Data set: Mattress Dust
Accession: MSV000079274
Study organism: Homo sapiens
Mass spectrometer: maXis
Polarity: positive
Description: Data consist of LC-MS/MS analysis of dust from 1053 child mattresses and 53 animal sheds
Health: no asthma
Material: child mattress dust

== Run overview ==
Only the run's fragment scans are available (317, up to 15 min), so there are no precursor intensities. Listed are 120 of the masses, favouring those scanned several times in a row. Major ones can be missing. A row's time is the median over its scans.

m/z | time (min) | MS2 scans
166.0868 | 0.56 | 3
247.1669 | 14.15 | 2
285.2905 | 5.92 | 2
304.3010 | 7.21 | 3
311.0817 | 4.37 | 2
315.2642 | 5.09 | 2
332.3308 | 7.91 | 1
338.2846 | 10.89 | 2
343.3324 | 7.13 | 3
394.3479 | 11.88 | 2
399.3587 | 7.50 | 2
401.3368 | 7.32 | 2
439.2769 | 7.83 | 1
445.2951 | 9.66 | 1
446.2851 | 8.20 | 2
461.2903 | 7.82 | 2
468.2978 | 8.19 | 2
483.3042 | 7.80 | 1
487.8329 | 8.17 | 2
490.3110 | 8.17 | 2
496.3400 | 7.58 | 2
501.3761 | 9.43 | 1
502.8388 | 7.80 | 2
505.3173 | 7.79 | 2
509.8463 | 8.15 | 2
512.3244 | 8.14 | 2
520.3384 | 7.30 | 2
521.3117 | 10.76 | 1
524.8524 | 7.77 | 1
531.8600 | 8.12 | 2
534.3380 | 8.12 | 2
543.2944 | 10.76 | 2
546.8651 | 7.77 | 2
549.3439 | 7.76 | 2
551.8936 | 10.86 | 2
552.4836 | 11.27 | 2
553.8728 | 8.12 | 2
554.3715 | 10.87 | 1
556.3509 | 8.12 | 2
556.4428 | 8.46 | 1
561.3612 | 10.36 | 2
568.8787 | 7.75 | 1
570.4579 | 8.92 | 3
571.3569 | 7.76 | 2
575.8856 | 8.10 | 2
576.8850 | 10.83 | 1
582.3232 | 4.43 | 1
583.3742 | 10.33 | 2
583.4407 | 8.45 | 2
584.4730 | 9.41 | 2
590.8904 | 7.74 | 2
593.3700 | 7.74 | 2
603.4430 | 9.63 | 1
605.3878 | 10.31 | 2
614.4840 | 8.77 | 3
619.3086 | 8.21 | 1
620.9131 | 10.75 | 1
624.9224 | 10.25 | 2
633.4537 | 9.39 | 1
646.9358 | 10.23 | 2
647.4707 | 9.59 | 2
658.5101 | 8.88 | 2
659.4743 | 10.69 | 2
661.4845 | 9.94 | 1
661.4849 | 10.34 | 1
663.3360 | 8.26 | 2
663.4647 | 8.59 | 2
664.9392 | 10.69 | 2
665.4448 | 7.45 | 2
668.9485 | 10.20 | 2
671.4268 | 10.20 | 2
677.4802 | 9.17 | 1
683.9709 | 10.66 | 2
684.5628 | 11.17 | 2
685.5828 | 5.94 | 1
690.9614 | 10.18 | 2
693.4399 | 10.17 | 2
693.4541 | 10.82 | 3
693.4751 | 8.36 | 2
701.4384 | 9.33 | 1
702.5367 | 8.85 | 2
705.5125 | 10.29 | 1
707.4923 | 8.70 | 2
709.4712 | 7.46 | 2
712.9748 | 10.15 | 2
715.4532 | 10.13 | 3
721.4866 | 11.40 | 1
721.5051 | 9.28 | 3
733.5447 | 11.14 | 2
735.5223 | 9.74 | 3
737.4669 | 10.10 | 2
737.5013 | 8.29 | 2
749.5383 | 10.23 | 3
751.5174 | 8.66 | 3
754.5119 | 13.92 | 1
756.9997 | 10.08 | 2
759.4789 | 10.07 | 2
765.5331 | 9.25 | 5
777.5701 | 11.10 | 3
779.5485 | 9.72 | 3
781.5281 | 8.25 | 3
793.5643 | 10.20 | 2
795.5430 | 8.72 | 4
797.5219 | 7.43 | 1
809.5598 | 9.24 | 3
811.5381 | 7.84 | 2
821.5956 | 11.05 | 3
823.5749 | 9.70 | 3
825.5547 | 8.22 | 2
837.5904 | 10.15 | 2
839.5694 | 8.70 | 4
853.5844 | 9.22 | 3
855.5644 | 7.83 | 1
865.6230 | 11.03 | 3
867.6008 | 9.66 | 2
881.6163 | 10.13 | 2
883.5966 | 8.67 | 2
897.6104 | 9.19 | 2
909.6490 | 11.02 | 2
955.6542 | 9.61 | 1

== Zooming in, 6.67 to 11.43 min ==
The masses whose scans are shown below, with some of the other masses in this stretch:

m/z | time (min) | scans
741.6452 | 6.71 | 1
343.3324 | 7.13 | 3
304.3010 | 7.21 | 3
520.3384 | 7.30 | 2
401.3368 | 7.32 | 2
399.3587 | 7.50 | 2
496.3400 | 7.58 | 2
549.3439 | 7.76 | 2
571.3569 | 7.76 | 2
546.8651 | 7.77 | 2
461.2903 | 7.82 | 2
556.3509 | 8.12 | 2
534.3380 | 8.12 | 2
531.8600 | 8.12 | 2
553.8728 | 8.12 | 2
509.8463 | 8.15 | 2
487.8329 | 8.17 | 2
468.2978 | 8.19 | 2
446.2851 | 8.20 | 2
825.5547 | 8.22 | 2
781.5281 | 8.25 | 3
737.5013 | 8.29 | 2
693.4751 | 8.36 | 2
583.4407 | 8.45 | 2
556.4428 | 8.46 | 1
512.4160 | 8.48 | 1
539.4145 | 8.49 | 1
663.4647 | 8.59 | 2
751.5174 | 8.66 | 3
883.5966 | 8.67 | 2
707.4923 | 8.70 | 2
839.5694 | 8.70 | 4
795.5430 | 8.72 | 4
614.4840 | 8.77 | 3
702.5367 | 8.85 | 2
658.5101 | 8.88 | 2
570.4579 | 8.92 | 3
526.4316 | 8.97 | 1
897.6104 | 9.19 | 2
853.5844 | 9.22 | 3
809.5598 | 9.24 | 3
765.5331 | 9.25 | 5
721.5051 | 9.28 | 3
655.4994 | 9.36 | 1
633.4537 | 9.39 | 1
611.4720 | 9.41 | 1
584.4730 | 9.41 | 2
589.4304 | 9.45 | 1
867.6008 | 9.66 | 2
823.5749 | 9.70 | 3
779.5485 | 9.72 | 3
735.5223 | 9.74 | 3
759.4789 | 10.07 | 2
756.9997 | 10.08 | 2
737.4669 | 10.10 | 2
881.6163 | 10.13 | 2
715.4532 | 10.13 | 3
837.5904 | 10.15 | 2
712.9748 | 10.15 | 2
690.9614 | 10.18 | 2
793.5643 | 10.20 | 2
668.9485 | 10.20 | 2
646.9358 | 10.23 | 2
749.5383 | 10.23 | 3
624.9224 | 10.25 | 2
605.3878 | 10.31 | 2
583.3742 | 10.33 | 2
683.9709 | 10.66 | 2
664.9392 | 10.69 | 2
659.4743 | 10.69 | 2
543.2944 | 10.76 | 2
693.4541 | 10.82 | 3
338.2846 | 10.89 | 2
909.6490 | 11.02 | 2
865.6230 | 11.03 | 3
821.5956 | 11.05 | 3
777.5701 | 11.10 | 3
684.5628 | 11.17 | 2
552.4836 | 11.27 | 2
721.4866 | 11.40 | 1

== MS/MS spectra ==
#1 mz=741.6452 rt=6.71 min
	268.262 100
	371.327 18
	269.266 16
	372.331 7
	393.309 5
Ion formula probably C42H85N4O6+.
Fragment ions: 268.262 C17H34NO+

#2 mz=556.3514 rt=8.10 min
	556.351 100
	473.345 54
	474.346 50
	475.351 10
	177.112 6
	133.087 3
Ranked ion formulas (unconfirmed): C29H50NO9+ 0.10.

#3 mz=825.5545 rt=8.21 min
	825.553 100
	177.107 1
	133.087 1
Ion formula probably C40H82NaO15+. Another ion of the same compound would help confirm this.

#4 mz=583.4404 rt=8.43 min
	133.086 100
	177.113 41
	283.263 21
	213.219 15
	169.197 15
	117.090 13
[M+H]+ of C30H62O10; probably Polidocanol, CCCCCCCCCCCCOCCOCCOCCOCCOCCOCCOCCOCCOCCO or a near isomer. Class: Organooxygen compounds.
Fragment ions: 283.263 C18H35O2+ | 213.219 C14H29O+ | 117.090 C6H13O2+

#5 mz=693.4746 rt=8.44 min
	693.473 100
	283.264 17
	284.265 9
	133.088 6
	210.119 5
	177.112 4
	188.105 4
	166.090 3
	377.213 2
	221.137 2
Likely formula C34H70O12 ([M+Na]+, ion C34H70NaO12+). Another ion of the same compound would help confirm this.
Fragment ions: 693.473 C34H70NaO12+ precursor | 283.264 C18H35O2+ | 221.137 C10H21O5+

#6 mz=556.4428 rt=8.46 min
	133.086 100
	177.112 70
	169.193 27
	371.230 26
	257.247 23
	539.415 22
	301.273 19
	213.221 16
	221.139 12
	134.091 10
Tentatively Octaethylene glycol monododecyl ether, CCCCCCCCCCCCOCCOCCOCCOCCOCCOCCOCCOCCO or a related isomer (C28H58O9, [M+NH4]+).
Fragment ions: 539.415 C28H59O9+ | 371.230 C16H35O9+ | 301.273 C18H37O3+ | 257.247 C16H33O2+ | 221.139 C10H21O5+ | 213.221 C14H29O+ | 169.193 C12H25+

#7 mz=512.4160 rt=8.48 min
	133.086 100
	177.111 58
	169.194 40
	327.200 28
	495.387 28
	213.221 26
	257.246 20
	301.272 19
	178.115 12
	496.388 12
Tentatively Dodecylheptaglycol, CCCCCCCCCCCCOCCOCCOCCOCCOCCOCCOCCO or a related isomer (C26H54O8, [M+NH4]+).
Fragment ions: 495.387 C26H55O8+ | 327.200 C14H31O8+ | 257.246 C16H33O2+ | 213.221 C14H29O+ | 169.194 C12H25+

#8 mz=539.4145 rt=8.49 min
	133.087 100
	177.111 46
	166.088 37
Elutes with scan 6, and together they fit one molecule, C28H58O9, as [M+NH4]+ there and [M+H]+ here. Tentatively Octaethylene glycol monododecyl ether, CCCCCCCCCCCCOCCOCCOCCOCCOCCOCCOCCOCCO or a related isomer (C28H58O9, [M+H]+).

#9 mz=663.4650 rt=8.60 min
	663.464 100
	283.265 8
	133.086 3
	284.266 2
Likely formula C33H68O11 ([M+Na]+, ion C33H68NaO11+). Another ion of the same compound would help confirm this.
Fragment ions: 663.464 C33H68NaO11+ precursor | 283.265 C18H35O2+

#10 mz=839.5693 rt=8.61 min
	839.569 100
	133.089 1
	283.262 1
Ion formula probably C41H84NaO15+. A better scan would help confirm this.
Fragment ions: 839.569 C41H84NaO15+ precursor | 283.262 C18H35O2+
Structure candidates for C41H84O15 [M+Na]+, most likely first: 29% CCCCCCCCCCCCCOCCOCCOCCOCCOCCOCCOCCOCCOCCOCCOCCOCCOCCOCCO | 3% CC(C)CCCCCCCCCCOCCOCCOCCOCCOCCOCCOCCOCCOCCOCCOCCOCCOCCOCCO | 68% other

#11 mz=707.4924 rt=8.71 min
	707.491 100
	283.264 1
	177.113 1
Tentatively CCCCCCCCCCCCCOCCOCCOCCOCCOCCOCCOCCOCCOCCOCCOCCO or a related isomer (C35H72O12, [M+Na]+). Another ion of the same compound would help confirm this.
Fragment ions: 707.491 C35H72NaO12+ precursor | 283.264 C18H35O2+

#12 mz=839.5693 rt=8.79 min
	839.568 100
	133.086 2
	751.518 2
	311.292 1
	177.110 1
Ion formula probably C41H84NaO15+. A better scan would help confirm this.
Fragment ions: 839.568 C41H84NaO15+ precursor | 311.292 C20H39O2+
Structure candidates for C41H84O15 [M+Na]+, most likely first: 29% CCCCCCCCCCCCCOCCOCCOCCOCCOCCOCCOCCOCCOCCOCCOCCOCCOCCOCCO | 3% CC(C)CCCCCCCCCCOCCOCCOCCOCCOCCOCCOCCOCCOCCOCCOCCOCCOCCOCCO | 68% other

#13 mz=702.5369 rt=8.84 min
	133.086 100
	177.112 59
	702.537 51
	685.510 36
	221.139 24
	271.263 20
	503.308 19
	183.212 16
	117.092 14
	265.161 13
Likely formula C35H72O12 ([M+NH4]+, ion C35H76NO12+).
Fragment ions: 702.537 C35H76NO12+ precursor | 685.510 C35H73O12+ | 503.308 C22H47O12+ | 271.263 C17H35O2+ | 265.161 C19H21O+ | 221.139 C10H21O5+ | 183.212 C13H27+ | 117.092 C6H13O2+
Structure candidates for C35H72O12 [M+NH4]+, most likely first: 32% CCCCCCCCCCCCCOCCOCCOCCOCCOCCOCCOCCOCCOCCOCCOCCO | 4% CC(C)CCCCCCCCCCOCCOCCOCCOCCOCCOCCOCCOCCOCCOCCOCCO | 64% other

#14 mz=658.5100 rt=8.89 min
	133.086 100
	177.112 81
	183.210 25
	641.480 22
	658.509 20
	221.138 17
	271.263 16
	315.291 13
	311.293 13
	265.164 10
Tentatively C13-Alcohol-10-ethoxylate, CCCCCCCCCCCCCOCCOCCOCCOCCOCCOCCOCCOCCOCCOCCO or a related isomer (C33H68O11, [M+NH4]+).
Fragment ions: 658.509 C33H72NO11+ precursor | 641.480 C33H69O11+ | 315.291 C19H39O3+ | 311.293 C20H39O2+ | 271.263 C17H35O2+ | 265.164 C12H25O6+ | 221.138 C10H21O5+ | 183.210 C13H27+
Structure candidates for C33H68O11 [M+NH4]+, most likely first: 41% C13-Alcohol-10-ethoxylate, CCCCCCCCCCCCCOCCOCCOCCOCCOCCOCCOCCOCCOCCOCCO | 4% CC(C)CCCCCCCCCCOCCOCCOCCOCCOCCOCCOCCOCCOCCOCCO | 55% other

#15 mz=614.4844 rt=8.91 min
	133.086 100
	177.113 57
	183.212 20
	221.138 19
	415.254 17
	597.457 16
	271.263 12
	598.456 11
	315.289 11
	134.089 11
Tentatively CCCCCCCCCCCCCOCCOCCOCCOCCOCCOCCOCCOCCOCCO or a related isomer (C31H64O10, [M+NH4]+). Class: Organooxygen compounds.
Fragment ions: 598.456 C30H64NO10+ | 597.457 C31H65O10+ | 415.254 C18H39O10+ | 315.289 C19H39O3+ | 271.263 C17H35O2+ | 221.138 C10H21O5+ | 183.212 C13H27+
Structure candidates for C31H64O10 [M+NH4]+, most likely first: 37% CCCCCCCCCCCCCOCCOCCOCCOCCOCCOCCOCCOCCOCCO | 6% CC(C)CCCCCCCCCCOCCOCCOCCOCCOCCOCCOCCOCCOCCO | 4% CCCCCCCCCCC(C)COCCOCCOCCOCCOCCOCCOCCOCCOCCO | 53% other

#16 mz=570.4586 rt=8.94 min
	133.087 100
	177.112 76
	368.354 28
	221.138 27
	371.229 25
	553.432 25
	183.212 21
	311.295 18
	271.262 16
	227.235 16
Likely formula C29H60O9 ([M+NH4]+, ion C29H64NO9+).
Fragment ions: 553.432 C29H61O9+ | 371.229 C16H35O9+ | 311.295 C20H39O2+ | 271.262 C17H35O2+ | 227.235 C15H31O+ | 221.138 C10H21O5+ | 183.212 C13H27+
Structure candidates for C29H60O9 [M+NH4]+, most likely first: 32% CCCCCCCCCCCCCOCCOCCOCCOCCOCCOCCOCCOCCO | 7% CC(C)CCCCCCCCCCOCCOCCOCCOCCOCCOCCOCCOCCO | 61% other

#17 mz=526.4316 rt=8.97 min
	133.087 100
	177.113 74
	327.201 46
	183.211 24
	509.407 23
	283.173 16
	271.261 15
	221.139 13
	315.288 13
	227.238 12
Likely formula C27H56O8 ([M+NH4]+, ion C27H60NO8+). A better scan would help confirm this.
Fragment ions: 509.407 C27H57O8+ | 327.201 C14H31O8+ | 283.173 C12H27O7+ | 271.261 C17H35O2+ | 227.238 C15H31O+ | 183.211 C13H27+
Structure candidates for C27H56O8 [M+NH4]+, most likely first: 13% CCCCCCCCCCCCCOCCOCCOCCOCCOCCOCCOCCO | 11% CC(C)CCCCCCCCCCOCCOCCOCCOCCOCCOCCOCCO | 76% other

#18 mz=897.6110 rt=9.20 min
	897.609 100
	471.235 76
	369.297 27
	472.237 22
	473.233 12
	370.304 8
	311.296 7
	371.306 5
Ion formula probably C44H90NaO16+. Another ion of the same compound would help confirm this.
Fragment ions: 897.609 C44H90NaO16+ precursor | 311.296 C20H39O2+

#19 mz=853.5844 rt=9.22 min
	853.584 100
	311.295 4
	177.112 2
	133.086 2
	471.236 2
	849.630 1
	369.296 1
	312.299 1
Likely formula C42H86O15 ([M+Na]+, ion C42H86NaO15+). Another ion of the same compound would help confirm this.
Fragment ions: 853.584 C42H86NaO15+ precursor | 311.295 C20H39O2+

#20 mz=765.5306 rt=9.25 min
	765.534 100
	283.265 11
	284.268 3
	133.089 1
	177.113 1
Ion formula probably C38H78NaO13+. Another ion of the same compound would help confirm this.
Fragment ions: 765.534 C38H78NaO13+ precursor | 283.265 C18H35O2+

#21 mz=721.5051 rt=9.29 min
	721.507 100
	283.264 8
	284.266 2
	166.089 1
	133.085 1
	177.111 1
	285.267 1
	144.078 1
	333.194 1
Likely formula C36H74O12 ([M+Na]+, ion C36H74NaO12+). Another ion of the same compound would help confirm this.
Fragment ions: 721.507 C36H74NaO12+ precursor | 333.194 C16H29O7+ | 283.264 C18H35O2+

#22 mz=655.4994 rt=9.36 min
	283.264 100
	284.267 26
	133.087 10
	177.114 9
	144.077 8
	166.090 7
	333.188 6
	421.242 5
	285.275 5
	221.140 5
Ion formula probably C34H71O11+. Another ion of the same compound would help confirm this.
Fragment ions: 283.264 C18H35O2+ | 221.140 C10H21O5+

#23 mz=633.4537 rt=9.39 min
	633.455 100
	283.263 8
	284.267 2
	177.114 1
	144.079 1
Ion formula probably C32H66NaO10+. Another ion of the same compound would help confirm this.
Fragment ions: 633.455 C32H66NaO10+ precursor | 283.263 C18H35O2+

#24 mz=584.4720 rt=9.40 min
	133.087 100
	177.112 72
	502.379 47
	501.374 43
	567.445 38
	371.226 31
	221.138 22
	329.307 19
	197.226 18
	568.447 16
Tentatively CCCCCCCCCCCCCCOCCOCCOCCOCCOCCOCCOCCOCCO or a related isomer (C30H62O9, [M+NH4]+). Class: Organooxygen compounds.
Fragment ions: 567.445 C30H63O9+ | 371.226 C16H35O9+ | 221.138 C10H21O5+ | 197.226 C14H29+
Structure candidates for C30H62O9 [M+NH4]+, most likely first: 41% CCCCCCCCCCCCCCOCCOCCOCCOCCOCCOCCOCCOCCO | 59% other

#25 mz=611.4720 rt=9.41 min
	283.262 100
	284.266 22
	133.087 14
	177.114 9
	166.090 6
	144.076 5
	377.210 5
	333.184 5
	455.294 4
Ion formula probably C32H67O10+. Another ion of the same compound would help confirm this.
Fragment ions: 283.262 C18H35O2+

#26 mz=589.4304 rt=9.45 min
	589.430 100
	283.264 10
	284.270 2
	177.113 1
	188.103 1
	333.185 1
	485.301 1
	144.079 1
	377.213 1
Elutes with scan 24, and together they fit one molecule, C30H62O9, as [M+NH4]+ there and [M+Na]+ here. Without that clue: Ion formula probably C32H61O9+. A better scan would help confirm this.
Fragment ions: 589.430 C32H61O9+ precursor | 377.213 C18H33O8+ | 283.264 C18H35O2+
Structure candidates for C32H60O9 [M+H]+, most likely first: 16% C=C(C)C(=O)OCCOCCOCCOCCOCCOCCOC(=O)CCCCCCCCCCCCCCC | 84% other

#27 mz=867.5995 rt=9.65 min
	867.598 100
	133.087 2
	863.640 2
Tentatively CCCCCCCCCCCCCCCOCCOCCOCCOCCOCCOCCOCCOCCOCCOCCOCCOCCOCCOCCO or a related isomer (C43H88O15, [M+Na]+). A better scan would help confirm this.

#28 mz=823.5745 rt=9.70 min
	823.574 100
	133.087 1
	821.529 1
Likely formula C41H84O14 ([M+Na]+, ion C41H84NaO14+). Another ion of the same compound would help confirm this.

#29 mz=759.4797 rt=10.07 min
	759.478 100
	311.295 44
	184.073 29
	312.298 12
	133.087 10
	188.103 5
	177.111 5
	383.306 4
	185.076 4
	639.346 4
Not annotated.

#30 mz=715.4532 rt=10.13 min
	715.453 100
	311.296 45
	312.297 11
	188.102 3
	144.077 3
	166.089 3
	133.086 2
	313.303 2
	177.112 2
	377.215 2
Ranked ion formulas (unconfirmed): C38H68O10P+ 0.18.

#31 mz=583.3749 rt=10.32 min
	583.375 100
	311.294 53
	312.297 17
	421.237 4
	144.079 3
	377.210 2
Ranked ion formulas (unconfirmed): C32H56O7P+ 0.19.

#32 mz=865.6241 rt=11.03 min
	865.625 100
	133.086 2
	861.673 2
Ion formula probably C44H90NaO14+. Another ion of the same compound would help confirm this.

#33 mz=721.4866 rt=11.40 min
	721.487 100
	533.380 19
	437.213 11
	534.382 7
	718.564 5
Ion formula probably C39H70NaO10+.
Fragment ions: 721.487 C39H70NaO10+ precursor | 437.213 C21H34NaO8+

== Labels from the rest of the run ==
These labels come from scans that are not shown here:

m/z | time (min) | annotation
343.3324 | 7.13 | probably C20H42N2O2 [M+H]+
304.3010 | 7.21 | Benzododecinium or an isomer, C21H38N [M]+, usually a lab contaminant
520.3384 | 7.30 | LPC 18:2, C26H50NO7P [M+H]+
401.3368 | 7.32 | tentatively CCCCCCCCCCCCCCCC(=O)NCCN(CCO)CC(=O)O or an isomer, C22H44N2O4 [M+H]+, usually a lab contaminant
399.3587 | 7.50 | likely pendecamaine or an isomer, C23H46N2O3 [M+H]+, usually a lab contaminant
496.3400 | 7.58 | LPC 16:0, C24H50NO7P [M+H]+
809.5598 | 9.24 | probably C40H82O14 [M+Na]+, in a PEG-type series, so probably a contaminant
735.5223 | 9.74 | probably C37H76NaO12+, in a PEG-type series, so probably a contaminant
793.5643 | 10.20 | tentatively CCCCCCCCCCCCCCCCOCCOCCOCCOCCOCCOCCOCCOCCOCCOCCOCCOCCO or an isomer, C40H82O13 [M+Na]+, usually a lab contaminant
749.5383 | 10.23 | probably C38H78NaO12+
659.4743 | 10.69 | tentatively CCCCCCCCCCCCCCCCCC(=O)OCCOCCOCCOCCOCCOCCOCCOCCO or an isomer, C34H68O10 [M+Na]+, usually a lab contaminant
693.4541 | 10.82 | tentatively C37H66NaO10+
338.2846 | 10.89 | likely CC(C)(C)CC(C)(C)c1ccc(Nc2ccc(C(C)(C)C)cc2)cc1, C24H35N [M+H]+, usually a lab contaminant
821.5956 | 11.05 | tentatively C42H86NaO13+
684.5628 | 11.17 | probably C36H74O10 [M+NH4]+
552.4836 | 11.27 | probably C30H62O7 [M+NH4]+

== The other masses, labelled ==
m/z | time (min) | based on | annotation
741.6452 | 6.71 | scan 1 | tentatively C42H85N4O6+
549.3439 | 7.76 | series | probably an ethoxylated polymer, one of a series 44.026 Da apart in neutral mass
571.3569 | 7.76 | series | probably an ethoxylated polymer, one of a series 44.026 Da apart in neutral mass
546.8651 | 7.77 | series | probably an ethoxylated polymer, one of a series 44.026 Da apart in neutral mass
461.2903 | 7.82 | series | probably an ethoxylated polymer, one of a series 44.026 Da apart in neutral mass
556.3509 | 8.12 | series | probably an ethoxylated polymer, one of a series 44.026 Da apart in neutral mass
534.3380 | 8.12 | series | probably an ethoxylated polymer, one of a series 44.026 Da apart in neutral mass
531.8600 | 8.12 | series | probably an ethoxylated polymer, one of a series 44.026 Da apart in neutral mass
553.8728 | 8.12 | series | probably an ethoxylated polymer, one of a series 44.026 Da apart in neutral mass
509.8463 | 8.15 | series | probably an ethoxylated polymer, one of a series 44.026 Da apart in neutral mass
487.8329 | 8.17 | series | probably an ethoxylated polymer, one of a series 44.026 Da apart in neutral mass
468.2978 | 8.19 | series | probably an ethoxylated polymer, one of a series 44.026 Da apart in neutral mass
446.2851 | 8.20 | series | probably an ethoxylated polymer, one of a series 44.026 Da apart in neutral mass
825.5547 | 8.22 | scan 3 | tentatively C40H82NaO15+, in a PEG-type series, so probably a contaminant
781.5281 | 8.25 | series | probably an ethoxylated polymer, one of a series 44.026 Da apart in neutral mass
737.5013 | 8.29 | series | probably an ethoxylated polymer, one of a series 44.026 Da apart in neutral mass
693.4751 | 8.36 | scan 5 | probably C34H70O12 [M+Na]+, in a PEG-type series, so probably a contaminant
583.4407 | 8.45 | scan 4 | likely Polidocanol or an isomer, C30H62O10 [M+H]+, usually a lab contaminant
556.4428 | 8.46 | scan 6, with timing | probably [M+NH4]+ of the molecule that gives 539.4145 (tentatively Octaethylene glycol monododecyl ether or an isomer), usually a lab contaminant
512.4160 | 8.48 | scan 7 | tentatively Dodecylheptaglycol or an isomer, C26H54O8 [M+NH4]+, usually a lab contaminant
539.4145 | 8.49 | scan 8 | tentatively Octaethylene glycol monododecyl ether or an isomer, C28H58O9 [M+H]+, usually a lab contaminant
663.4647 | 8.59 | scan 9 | probably C33H68O11 [M+Na]+
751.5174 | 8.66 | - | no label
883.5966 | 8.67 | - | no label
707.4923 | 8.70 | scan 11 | tentatively CCCCCCCCCCCCCOCCOCCOCCOCCOCCOCCOCCOCCOCCOCCOCCO or an isomer, C35H72O12 [M+Na]+, usually a lab contaminant
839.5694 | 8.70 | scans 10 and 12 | tentatively C41H84NaO15+
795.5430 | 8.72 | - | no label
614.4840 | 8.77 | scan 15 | tentatively CCCCCCCCCCCCCOCCOCCOCCOCCOCCOCCOCCOCCOCCO or an isomer, C31H64O10 [M+NH4]+, usually a lab contaminant
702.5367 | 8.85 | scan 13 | probably C35H72O12 [M+NH4]+, in a PEG-type series, so probably a contaminant
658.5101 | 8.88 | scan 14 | tentatively C13-Alcohol-10-ethoxylate or an isomer, C33H68O11 [M+NH4]+, usually a lab contaminant
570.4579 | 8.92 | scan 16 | probably C29H60O9 [M+NH4]+, in a PEG-type series, so probably a contaminant
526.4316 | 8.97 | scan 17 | probably C27H56O8 [M+NH4]+, in a PEG-type series, so probably a contaminant
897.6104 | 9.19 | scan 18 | tentatively C44H90NaO16+, in a PEG-type series, so probably a contaminant
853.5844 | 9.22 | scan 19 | probably C42H86O15 [M+Na]+, in a PEG-type series, so probably a contaminant
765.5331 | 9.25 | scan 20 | tentatively C38H78NaO13+, in a PEG-type series, so probably a contaminant
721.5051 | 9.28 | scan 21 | probably C36H74O12 [M+Na]+, in a PEG-type series, so probably a contaminant
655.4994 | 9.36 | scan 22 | tentatively C34H71O11+
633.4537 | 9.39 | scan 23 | tentatively C32H66NaO10+, in a PEG-type series, so probably a contaminant
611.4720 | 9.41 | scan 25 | tentatively C32H67O10+
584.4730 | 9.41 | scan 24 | tentatively CCCCCCCCCCCCCCOCCOCCOCCOCCOCCOCCOCCOCCO or an isomer, C30H62O9 [M+NH4]+, usually a lab contaminant
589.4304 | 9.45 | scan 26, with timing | tentatively C32H61O9+, though it may just be [M+Na]+ of the molecule that gives 584.4730 (tentatively CCCCCCCCCCCCCCOCCOCCOCCOCCOCCOCCOCCOCCO or an isomer), usually a lab contaminant
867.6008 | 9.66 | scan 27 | tentatively CCCCCCCCCCCCCCCOCCOCCOCCOCCOCCOCCOCCOCCOCCOCCOCCOCCOCCOCCO or an isomer, C43H88O15 [M+Na]+, usually a lab contaminant
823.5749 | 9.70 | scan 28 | probably C41H84O14 [M+Na]+, in a PEG-type series, so probably a contaminant
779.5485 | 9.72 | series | probably an ethoxylated polymer, one of a series 44.026 Da apart in neutral mass
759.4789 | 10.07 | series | probably an ethoxylated polymer, one of a series 44.026 Da apart in neutral mass
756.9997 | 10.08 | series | probably an ethoxylated polymer, one of a series 44.026 Da apart in neutral mass
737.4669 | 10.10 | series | probably an ethoxylated polymer, one of a series 44.026 Da apart in neutral mass
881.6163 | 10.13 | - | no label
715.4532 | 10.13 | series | probably an ethoxylated polymer, one of a series 44.026 Da apart in neutral mass
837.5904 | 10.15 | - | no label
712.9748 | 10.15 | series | probably an ethoxylated polymer, one of a series 44.026 Da apart in neutral mass
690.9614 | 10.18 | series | probably an ethoxylated polymer, one of a series 44.026 Da apart in neutral mass
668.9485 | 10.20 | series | probably an ethoxylated polymer, one of a series 44.026 Da apart in neutral mass
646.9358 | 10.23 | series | probably an ethoxylated polymer, one of a series 44.026 Da apart in neutral mass
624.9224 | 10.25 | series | probably an ethoxylated polymer, one of a series 44.026 Da apart in neutral mass
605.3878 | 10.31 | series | probably an ethoxylated polymer, one of a series 44.026 Da apart in neutral mass
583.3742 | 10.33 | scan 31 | no label
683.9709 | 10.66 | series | probably an ethoxylated polymer, one of a series 44.026 Da apart in neutral mass
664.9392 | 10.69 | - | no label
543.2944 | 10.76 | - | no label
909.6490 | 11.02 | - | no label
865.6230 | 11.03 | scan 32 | tentatively C44H90NaO14+
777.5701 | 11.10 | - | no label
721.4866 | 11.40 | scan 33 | tentatively C39H70NaO10+

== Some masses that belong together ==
- At 8.49 min, 2 masses probably come from one molecule, tentatively Octaethylene glycol monododecyl ether or an isomer (C28H58O9), usually a lab contaminant: 539.4145 [M+H]+ and 556.4428 [M+NH4]+.